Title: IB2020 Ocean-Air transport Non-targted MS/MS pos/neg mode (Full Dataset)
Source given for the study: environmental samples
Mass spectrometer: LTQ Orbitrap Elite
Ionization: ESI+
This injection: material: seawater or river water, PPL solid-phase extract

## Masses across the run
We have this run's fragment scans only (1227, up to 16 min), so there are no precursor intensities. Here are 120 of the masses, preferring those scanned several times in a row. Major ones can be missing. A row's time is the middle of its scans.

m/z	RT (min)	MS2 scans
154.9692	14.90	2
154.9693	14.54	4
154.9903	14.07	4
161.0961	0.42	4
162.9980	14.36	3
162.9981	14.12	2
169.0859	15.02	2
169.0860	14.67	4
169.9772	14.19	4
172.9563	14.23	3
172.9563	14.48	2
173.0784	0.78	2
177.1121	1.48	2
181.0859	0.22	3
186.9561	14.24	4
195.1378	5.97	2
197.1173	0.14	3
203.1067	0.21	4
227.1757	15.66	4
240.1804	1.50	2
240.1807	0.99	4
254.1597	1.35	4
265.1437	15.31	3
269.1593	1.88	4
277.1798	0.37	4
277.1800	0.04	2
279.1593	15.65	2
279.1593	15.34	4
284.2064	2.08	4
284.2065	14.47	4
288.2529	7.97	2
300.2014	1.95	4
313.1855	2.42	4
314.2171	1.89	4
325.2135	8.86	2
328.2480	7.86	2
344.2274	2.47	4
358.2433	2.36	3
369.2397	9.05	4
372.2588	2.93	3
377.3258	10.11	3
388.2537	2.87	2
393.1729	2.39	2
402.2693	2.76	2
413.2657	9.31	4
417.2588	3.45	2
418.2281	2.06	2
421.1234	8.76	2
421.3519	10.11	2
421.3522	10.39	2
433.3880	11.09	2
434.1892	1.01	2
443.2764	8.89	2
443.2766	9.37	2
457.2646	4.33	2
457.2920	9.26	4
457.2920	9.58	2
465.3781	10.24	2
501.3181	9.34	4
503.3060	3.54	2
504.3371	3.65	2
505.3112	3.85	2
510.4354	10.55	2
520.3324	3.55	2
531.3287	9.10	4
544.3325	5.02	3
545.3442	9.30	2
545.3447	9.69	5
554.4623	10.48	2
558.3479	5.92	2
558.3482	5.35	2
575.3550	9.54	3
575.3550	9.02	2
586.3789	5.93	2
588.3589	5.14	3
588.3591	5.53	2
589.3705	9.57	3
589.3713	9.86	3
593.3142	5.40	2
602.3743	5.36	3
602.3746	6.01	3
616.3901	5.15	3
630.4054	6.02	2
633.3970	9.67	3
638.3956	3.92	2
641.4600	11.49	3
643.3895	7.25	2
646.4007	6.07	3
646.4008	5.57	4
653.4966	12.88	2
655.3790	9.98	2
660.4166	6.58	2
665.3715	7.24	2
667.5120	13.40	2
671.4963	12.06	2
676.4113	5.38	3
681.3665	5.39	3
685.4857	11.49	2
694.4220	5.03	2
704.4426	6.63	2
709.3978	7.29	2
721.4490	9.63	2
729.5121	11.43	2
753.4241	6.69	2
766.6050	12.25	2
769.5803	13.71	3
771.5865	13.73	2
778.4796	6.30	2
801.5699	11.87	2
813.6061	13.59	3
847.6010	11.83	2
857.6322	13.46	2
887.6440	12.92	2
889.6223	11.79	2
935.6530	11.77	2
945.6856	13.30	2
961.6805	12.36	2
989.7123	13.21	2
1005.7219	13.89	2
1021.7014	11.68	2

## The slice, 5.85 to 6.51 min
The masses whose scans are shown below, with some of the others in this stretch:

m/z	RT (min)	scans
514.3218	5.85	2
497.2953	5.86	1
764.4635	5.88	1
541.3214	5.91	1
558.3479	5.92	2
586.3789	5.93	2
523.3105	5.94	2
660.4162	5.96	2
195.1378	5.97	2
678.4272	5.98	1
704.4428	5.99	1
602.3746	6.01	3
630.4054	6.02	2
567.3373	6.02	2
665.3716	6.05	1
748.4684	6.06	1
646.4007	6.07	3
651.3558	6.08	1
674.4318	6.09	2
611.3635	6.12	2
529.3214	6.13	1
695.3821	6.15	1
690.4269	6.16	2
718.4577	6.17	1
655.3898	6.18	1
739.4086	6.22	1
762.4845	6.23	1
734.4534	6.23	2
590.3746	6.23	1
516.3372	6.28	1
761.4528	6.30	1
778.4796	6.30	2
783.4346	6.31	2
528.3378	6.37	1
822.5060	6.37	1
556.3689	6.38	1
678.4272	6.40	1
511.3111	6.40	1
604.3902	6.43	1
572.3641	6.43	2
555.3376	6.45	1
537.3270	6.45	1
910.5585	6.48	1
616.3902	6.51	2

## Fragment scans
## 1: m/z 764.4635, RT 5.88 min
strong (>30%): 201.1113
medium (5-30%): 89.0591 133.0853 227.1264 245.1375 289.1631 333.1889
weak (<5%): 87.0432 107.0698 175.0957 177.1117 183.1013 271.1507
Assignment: Peaks explained: 245.1375 C12H21O5+, 201.1113 C10H17O4+. C34H70NO17+; most likely C34H66O17 as [M+NH4]+. No structure assigned.
Chance of each structure for C34H66O17 [M+NH4]+:
O=C(O)CCCCCCC(=O)OCCOCCOCCOCCOCCOCCOCCOCCOCCOCCOCCOCCOCCO (in silico) 0.15
something else 0.85

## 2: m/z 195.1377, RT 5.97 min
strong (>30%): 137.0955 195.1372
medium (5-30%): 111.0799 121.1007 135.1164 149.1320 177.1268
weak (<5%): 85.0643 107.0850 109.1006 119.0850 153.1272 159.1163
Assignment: Composition C12H19O2+; not identified further.

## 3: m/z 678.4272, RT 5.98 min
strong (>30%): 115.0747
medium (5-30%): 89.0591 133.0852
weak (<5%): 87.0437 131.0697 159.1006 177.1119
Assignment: Assigned product ions: 159.1006 C8H15O3+, 115.0747 C6H11O2+, 89.0591 C4H9O2+. C30H64NO15+; most likely C30H60O15 as [M+NH4]+. No structure assigned.
Chance of each structure for C30H60O15 [M+NH4]+:
CCCC(=O)OCCOCCOCCOCCOCCOCCOCCOCCOCCOCCOCCOCCOCCO (in silico) 0.14
C=COCCOCCOCCOCCOCCOCCOCCOCCOCCOCCOCCOCCOCCOCCO 0.11
CC(C)C(=O)OCCOCCOCCOCCOCCOCCOCCOCCOCCOCCOCCOCCOCCO (in silico) 0.04
something else 0.71

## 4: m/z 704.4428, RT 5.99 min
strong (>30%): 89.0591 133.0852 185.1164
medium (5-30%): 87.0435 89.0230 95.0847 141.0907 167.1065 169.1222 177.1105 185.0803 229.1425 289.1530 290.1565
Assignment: Tentative composition C32H66NO15+. This spectrum alone may not be enough to confirm it.

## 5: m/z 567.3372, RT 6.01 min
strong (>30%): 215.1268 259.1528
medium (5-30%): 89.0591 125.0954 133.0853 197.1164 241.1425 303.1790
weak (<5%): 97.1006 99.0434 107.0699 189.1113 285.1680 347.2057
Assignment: Assigned product ions: 303.1790 C15H27O6+, 259.1528 C13H23O5+, 215.1268 C11H19O4+, 89.0591 C4H9O2+. C27H51O12+; most likely C27H50O12 as [M+H]+. No structure assigned.

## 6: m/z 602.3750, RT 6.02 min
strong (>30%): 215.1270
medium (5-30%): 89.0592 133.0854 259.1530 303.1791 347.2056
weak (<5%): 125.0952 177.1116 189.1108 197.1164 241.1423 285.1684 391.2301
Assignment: C27H56NO13+; most likely C27H52O13 as [M+NH4]+. No structure assigned.
Chance of each structure for C27H52O13 [M+NH4]+:
O=C(O)CCCCCCCC(=O)OCCOCCOCCOCCOCCOCCOCCOCCOCCO (in silico) 0.15
O=C(CCCCCCCC(=O)OCCOCCOCCOCCOCCO)OCCOCCOCCOCCO (in silico) 0.07
something else 0.78

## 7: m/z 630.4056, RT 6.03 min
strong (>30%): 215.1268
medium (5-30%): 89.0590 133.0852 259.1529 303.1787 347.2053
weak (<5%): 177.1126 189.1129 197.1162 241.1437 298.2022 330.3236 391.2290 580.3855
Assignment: Fragments: 259.1529 C13H23O5+, 215.1268 C11H19O4+. C29H60NO13+; most likely C29H56O13 as [M+NH4]+. No structure assigned.

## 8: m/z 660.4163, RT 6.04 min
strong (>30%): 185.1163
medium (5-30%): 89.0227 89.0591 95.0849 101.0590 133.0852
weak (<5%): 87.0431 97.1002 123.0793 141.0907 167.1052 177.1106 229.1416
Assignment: Composition C30H62NO14+; not identified further. Another ion of the same compound would help confirm this.

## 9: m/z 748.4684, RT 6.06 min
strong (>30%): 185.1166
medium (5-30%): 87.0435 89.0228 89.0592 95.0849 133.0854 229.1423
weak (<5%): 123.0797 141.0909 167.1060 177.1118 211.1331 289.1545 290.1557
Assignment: Tentative composition C34H70NO16+. This spectrum alone may not be enough to confirm it.

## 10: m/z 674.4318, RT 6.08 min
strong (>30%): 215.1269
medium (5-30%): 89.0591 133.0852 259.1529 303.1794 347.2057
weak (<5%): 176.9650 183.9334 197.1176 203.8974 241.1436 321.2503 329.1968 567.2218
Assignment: Fragment formulas: 303.1794 C15H27O6+, 259.1529 C13H23O5+, 215.1269 C11H19O4+. C31H64NO14+; most likely C31H60O14 as [M+NH4]+. No structure assigned.

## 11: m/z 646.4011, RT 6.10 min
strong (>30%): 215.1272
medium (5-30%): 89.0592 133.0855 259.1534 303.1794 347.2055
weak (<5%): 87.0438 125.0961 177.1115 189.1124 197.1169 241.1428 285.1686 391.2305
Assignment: Peaks explained: 259.1534 C13H23O5+, 215.1272 C11H19O4+. C29H60NO14+; most likely C29H56O14 as [M+NH4]+. No structure assigned.
Chance of each structure for C29H56O14 [M+NH4]+:
O=C(O)CCCCCCCC(=O)OCCOCCOCCOCCOCCOCCOCCOCCOCCOCCO (in silico) 0.16
something else 0.84

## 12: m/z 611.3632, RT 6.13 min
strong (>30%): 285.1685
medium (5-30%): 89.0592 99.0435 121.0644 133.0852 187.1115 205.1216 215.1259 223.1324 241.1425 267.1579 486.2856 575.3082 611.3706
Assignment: Tentative composition C29H55O13+. Another ion of the same compound would help confirm this.

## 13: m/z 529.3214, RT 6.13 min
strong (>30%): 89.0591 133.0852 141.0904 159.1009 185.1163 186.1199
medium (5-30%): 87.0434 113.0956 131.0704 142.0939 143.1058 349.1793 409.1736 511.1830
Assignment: Fragments: 185.1163 C10H17O3+, 159.1009 C8H15O3+, 89.0591 C4H9O2+. Composition C24H49O12+; not identified further.

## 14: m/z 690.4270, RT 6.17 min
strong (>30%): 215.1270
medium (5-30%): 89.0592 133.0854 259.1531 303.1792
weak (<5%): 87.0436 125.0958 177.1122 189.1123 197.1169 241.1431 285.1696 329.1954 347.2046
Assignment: C31H64NO15+; most likely C31H60O15 as [M+NH4]+. No structure assigned.
Chance of each structure for C31H60O15 [M+NH4]+:
O=C(O)CCCCCCCC(=O)OCCOCCOCCOCCOCCOCCOCCOCCOCCOCCOCCO (in silico) 0.20
something else 0.80

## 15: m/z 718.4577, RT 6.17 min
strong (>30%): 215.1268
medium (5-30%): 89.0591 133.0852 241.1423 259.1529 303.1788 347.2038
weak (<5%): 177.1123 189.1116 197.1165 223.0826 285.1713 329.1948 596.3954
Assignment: Peaks explained: 303.1788 C15H27O6+, 259.1529 C13H23O5+, 241.1423 C13H21O4+, 215.1268 C11H19O4+, 89.0591 C4H9O2+. C33H68NO15+; most likely C33H64O15 as [M+NH4]+. No structure assigned.

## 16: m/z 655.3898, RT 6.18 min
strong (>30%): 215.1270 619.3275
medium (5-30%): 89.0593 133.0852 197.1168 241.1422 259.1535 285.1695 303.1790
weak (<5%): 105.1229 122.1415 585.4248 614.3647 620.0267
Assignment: Comes out with scan 14, and the two masses fit one molecule, C31H60O15, as [M+NH4]+ there and [M+H-H2O]+ here. That would make the ion C31H59O14+.

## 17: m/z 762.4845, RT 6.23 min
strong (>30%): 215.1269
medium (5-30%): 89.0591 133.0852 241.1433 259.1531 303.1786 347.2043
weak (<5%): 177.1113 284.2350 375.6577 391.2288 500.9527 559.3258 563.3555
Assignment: Fragments: 303.1786 C15H27O6+, 259.1531 C13H23O5+, 215.1269 C11H19O4+, 89.0591 C4H9O2+. C35H72NO16+; most likely C35H68O16 as [M+NH4]+. No structure assigned.

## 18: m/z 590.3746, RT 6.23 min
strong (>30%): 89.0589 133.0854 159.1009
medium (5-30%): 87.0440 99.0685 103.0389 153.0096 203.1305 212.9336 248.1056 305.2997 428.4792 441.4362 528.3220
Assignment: Fragment formulas: 248.1056 C17H14NO+, 159.1009 C8H15O3+, 103.0389 C4H7O3+, 89.0589 C4H9O2+, 87.0440 C4H7O2+. C26H56NO13+; most likely C26H52O13 as [M+NH4]+. No structure assigned.
Chance of each structure for C26H52O13 [M+NH4]+:
CCCCOC(=O)COCCOCCOCCOCCOCCOCCOCCOCCOCCOCCO (in silico) 0.14
something else 0.86

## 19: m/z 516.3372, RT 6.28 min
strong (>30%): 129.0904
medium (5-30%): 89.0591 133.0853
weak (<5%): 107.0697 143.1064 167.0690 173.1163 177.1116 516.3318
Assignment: Fragments: 129.0904 C7H13O2+, 89.0591 C4H9O2+. C23H50NO11+; most likely C23H46O11 as [M+NH4]+. No structure assigned.

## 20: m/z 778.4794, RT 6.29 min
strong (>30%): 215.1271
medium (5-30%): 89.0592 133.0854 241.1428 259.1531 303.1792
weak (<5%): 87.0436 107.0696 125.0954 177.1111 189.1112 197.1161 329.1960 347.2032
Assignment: Assigned product ions: 259.1531 C13H23O5+, 215.1271 C11H19O4+. C35H72NO17+; most likely C35H68O17 as [M+NH4]+. No structure assigned.
Chance of each structure for C35H68O17 [M+NH4]+:
O=C(O)CCCCCCCC(=O)OCCOCCOCCOCCOCCOCCOCCOCCOCCOCCOCCOCCOCCO (in silico) 0.22
something else 0.78

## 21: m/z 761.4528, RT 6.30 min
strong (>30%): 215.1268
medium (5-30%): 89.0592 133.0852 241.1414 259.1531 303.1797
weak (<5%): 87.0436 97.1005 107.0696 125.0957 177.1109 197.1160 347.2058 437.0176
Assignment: Appears at about the same time as scan 20, and the two masses fit one molecule, C35H68O17, as [M+NH4]+ there and [M+H]+ here. The ion is then C35H69O17+.

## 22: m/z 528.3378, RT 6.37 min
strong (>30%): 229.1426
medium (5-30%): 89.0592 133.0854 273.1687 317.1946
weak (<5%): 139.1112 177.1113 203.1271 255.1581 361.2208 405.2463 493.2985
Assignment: Fragments: 273.1687 C14H25O5+, 229.1426 C12H21O4+, 89.0592 C4H9O2+. C24H50NO11+; most likely C24H46O11 as [M+NH4]+. No structure assigned.

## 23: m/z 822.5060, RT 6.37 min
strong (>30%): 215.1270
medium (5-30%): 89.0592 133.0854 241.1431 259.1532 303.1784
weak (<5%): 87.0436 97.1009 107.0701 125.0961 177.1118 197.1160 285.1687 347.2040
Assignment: Assigned ions: 303.1784 C15H27O6+, 259.1532 C13H23O5+, 215.1270 C11H19O4+, 89.0592 C4H9O2+. C37H76NO18+; most likely C37H72O18 as [M+NH4]+. No structure assigned.
Chance of each structure for C37H72O18 [M+NH4]+:
O=C(O)CCCCCCCC(=O)OCCOCCOCCOCCOCCOCCOCCOCCOCCOCCOCCOCCOCCOCCO (in silico) 0.17
something else 0.83

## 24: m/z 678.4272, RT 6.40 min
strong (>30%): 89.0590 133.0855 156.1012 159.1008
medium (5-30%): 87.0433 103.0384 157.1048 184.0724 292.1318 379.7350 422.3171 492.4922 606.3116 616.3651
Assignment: Tentative composition C30H64NO15+. Another ion of the same compound would help confirm this.

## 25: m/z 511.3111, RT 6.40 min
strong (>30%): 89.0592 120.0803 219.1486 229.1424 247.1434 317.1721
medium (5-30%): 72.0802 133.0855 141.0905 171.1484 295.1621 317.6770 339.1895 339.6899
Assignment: Fragments with one fitting formula: 171.1484 C9H19N2O+, 141.0905 C8H13O2+, 120.0803 C8H10N+, 89.0592 C4H9O2+, 72.0802 C4H10N+. Commonly read as 120.0803 (phenylalanine immonium), 89.0592 (polyethylene glycol unit), though other structures fit.

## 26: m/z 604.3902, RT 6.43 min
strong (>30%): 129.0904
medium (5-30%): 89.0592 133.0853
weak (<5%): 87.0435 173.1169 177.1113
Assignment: Assigned ions: 129.0904 C7H13O2+, 89.0592 C4H9O2+. C27H58NO13+; most likely C27H54O13 as [M+NH4]+. No structure assigned.
Chance of each structure for C27H54O13 [M+NH4]+:
CCC(C)C(=O)OCCOCCOCCOCCOCCOCCOCCOCCOCCOCCOCCO 0.23
CC(C)CC(=O)OCCOCCOCCOCCOCCOCCOCCOCCOCCOCCOCCO (in silico) 0.06
CCCCC(=O)OCCOCCOCCOCCOCCOCCOCCOCCOCCOCCOCCO (in silico) 0.05
something else 0.66

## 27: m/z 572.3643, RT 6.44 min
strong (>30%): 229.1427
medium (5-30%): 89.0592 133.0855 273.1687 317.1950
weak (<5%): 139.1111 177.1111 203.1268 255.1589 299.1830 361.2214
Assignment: Assigned ions: 273.1687 C14H25O5+, 229.1427 C12H21O4+. [M+NH4]+ of C26H50O12; best candidate, uncertain: O=C(CCCCCCCCC(=O)OCCOCCOCCOCCO)OCCOCCOCCOCCO.
Chance of each structure for C26H50O12 [M+NH4]+:
O=C(CCCCCCCCC(=O)OCCOCCOCCOCCO)OCCOCCOCCOCCO 0.67
something else 0.33

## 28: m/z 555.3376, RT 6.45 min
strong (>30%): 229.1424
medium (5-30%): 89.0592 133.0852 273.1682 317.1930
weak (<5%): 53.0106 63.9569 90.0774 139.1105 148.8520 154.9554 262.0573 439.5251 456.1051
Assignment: Appears at about the same time as scan 27, and together they fit one molecule, C26H50O12, as [M+NH4]+ there and [M+H]+ here. Peaks explained: 273.1682 C14H25O5+, 229.1424 C12H21O4+, 89.0592 C4H9O2+. [M+H]+ of C26H50O12; a weak lead is O=C(CCCCCCCCC(=O)OCCOCCOCCOCCO)OCCOCCOCCOCCO or something close to it.
Chance of each structure for C26H50O12 [M+H]+:
O=C(CCCCCCCCC(=O)OCCOCCOCCOCCO)OCCOCCOCCOCCO 0.41
O=C(O)CCCCCCCCC(=O)OCCOCCOCCOCCOCCOCCOCCOCCO (in silico) 0.08
something else 0.51

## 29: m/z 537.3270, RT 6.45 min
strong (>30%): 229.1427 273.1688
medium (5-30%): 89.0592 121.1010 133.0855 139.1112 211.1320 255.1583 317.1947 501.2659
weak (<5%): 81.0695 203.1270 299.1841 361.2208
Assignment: Elutes with scan 27, and the two masses fit one molecule, C26H50O12, as [M+NH4]+ there and [M+H-H2O]+ here. That would make the ion C26H49O11+.

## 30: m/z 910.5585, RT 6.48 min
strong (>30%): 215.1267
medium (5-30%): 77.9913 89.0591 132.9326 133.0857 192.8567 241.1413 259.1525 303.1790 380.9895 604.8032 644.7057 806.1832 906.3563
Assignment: Fragments with one fitting formula: 89.0591 C4H9O2+. Commonly read as 89.0591 (polyethylene glycol unit), though other structures fit.

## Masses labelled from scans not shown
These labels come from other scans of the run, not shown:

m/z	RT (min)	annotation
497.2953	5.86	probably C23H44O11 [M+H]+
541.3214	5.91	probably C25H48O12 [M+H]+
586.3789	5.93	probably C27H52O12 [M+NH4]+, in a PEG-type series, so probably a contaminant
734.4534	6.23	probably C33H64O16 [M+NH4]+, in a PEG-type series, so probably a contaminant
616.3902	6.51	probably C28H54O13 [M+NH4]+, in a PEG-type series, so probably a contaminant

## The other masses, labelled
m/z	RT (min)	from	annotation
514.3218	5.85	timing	probably [M+NH4]+ of the molecule that gives 497.2953 (C23H44O11)
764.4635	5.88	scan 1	probably C34H66O17 [M+NH4]+, in a PEG-type series, so probably a contaminant
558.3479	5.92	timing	probably [M+NH4]+ of the molecule that gives 541.3214 (C25H48O12)
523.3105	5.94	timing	probably [M+H-H2O]+ of the molecule that gives 541.3214 (C25H48O12)
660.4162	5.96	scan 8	probably C30H62NO14+, in a PEG-type series, so probably a contaminant
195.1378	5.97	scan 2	C12H19O2+
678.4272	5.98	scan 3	probably C30H60O15 [M+NH4]+
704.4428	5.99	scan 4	tentatively C32H66NO15+, in a PEG-type series, so probably a contaminant
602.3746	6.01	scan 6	probably C27H52O13 [M+NH4]+, in a PEG-type series, so probably a contaminant
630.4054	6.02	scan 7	probably C29H56O13 [M+NH4]+, in a PEG-type series, so probably a contaminant
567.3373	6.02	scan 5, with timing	probably [M+H-H2O]+ of the molecule that gives 602.3746 (C27H52O13), in a PEG-type series, so probably a contaminant
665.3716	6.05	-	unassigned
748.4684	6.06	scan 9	tentatively C34H70NO16+, in a PEG-type series, so probably a contaminant
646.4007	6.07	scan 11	probably C29H56O14 [M+NH4]+, in a PEG-type series, so probably a contaminant
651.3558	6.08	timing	probably [M+Na]+ of the molecule that gives 646.4007 (C29H56O14), in a PEG-type series, so probably a contaminant
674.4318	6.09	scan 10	probably C31H60O14 [M+NH4]+, in a PEG-type series, so probably a contaminant
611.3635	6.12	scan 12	tentatively C29H55O13+
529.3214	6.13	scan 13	C24H49O12+
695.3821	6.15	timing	probably [M+Na]+ of the molecule that gives 690.4269 (C31H60O15), in a PEG-type series, so probably a contaminant
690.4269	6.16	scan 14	probably C31H60O15 [M+NH4]+, in a PEG-type series, so probably a contaminant
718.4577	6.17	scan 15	probably C33H64O15 [M+NH4]+, in a PEG-type series, so probably a contaminant
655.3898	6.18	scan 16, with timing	probably [M+H-H2O]+ of the molecule that gives 690.4269 (C31H60O15), in a PEG-type series, so probably a contaminant
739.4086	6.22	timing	probably [M+Na]+ of the molecule that gives 734.4534 (C33H64O16), in a PEG-type series, so probably a contaminant
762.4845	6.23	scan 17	probably C35H68O16 [M+NH4]+, in a PEG-type series, so probably a contaminant
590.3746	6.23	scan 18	probably C26H52O13 [M+NH4]+
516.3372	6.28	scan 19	probably C23H46O11 [M+NH4]+
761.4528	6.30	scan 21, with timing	probably [M+H]+ of the molecule that gives 778.4796 (C35H68O17), in a PEG-type series, so probably a contaminant
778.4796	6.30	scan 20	probably C35H68O17 [M+NH4]+, in a PEG-type series, so probably a contaminant
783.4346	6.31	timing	probably [M+Na]+ of the molecule that gives 778.4796 (C35H68O17), in a PEG-type series, so probably a contaminant
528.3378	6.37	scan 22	probably C24H46O11 [M+NH4]+, in a PEG-type series, so probably a contaminant
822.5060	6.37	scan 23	probably C37H72O18 [M+NH4]+, in a PEG-type series, so probably a contaminant
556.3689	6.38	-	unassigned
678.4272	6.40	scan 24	tentatively C30H64NO15+
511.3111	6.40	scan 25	unassigned
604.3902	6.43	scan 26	probably C27H54O13 [M+NH4]+
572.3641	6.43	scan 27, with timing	probably [M+NH4]+ of the molecule that gives 555.3376 (tentatively O=C(CCCCCCCCC(=O)OCCOCCOCCOCCO)OCCOCCOCCOCCO or an isomer), usually a lab contaminant
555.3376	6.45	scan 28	tentatively O=C(CCCCCCCCC(=O)OCCOCCOCCOCCO)OCCOCCOCCOCCO or an isomer, C26H50O12 [M+H]+, usually a lab contaminant
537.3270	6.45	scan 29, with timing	probably [M+H-H2O]+ of the molecule that gives 555.3376 (tentatively O=C(CCCCCCCCC(=O)OCCOCCOCCOCCO)OCCOCCOCCOCCO or an isomer), usually a lab contaminant
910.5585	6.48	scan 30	unassigned

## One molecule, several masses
- At 5.86 min, 2 masses probably come from one molecule, C23H44O11: 497.2953 [M+H]+ and 514.3218 [M+NH4]+.
- At 5.91 min, 3 masses probably come from one molecule, C25H48O12: 541.3214 [M+H]+, 558.3479 [M+NH4]+ and 523.3105 [M+H-H2O]+.
- At 6.01 min, 2 masses probably come from one molecule, C27H52O13, in a PEG-type series, so probably a contaminant: 602.3746 [M+NH4]+ and 567.3373 [M+H-H2O]+.
- At 6.07 min, 2 masses probably come from one molecule, C29H56O14, in a PEG-type series, so probably a contaminant: 646.4007 [M+NH4]+ and 651.3558 [M+Na]+.
- At 6.16 min, 3 masses probably come from one molecule, C31H60O15, in a PEG-type series, so probably a contaminant: 690.4269 [M+NH4]+, 695.3821 [M+Na]+ and 655.3898 [M+H-H2O]+.
- At 6.23 min, 2 masses probably come from one molecule, C33H64O16, in a PEG-type series, so probably a contaminant: 734.4534 [M+NH4]+ and 739.4086 [M+Na]+.
- At 6.30 min, 3 masses probably come from one molecule, C35H68O17, in a PEG-type series, so probably a contaminant: 778.4796 [M+NH4]+, 761.4528 [M+H]+ and 783.4346 [M+Na]+.
- At 6.45 min, 3 masses probably come from one molecule, tentatively O=C(CCCCCCCCC(=O)OCCOCCOCCOCCO)OCCOCCOCCOCCO or an isomer (C26H50O12), usually a lab contaminant: 555.3376 [M+H]+, 572.3641 [M+NH4]+ and 537.3270 [M+H-H2O]+.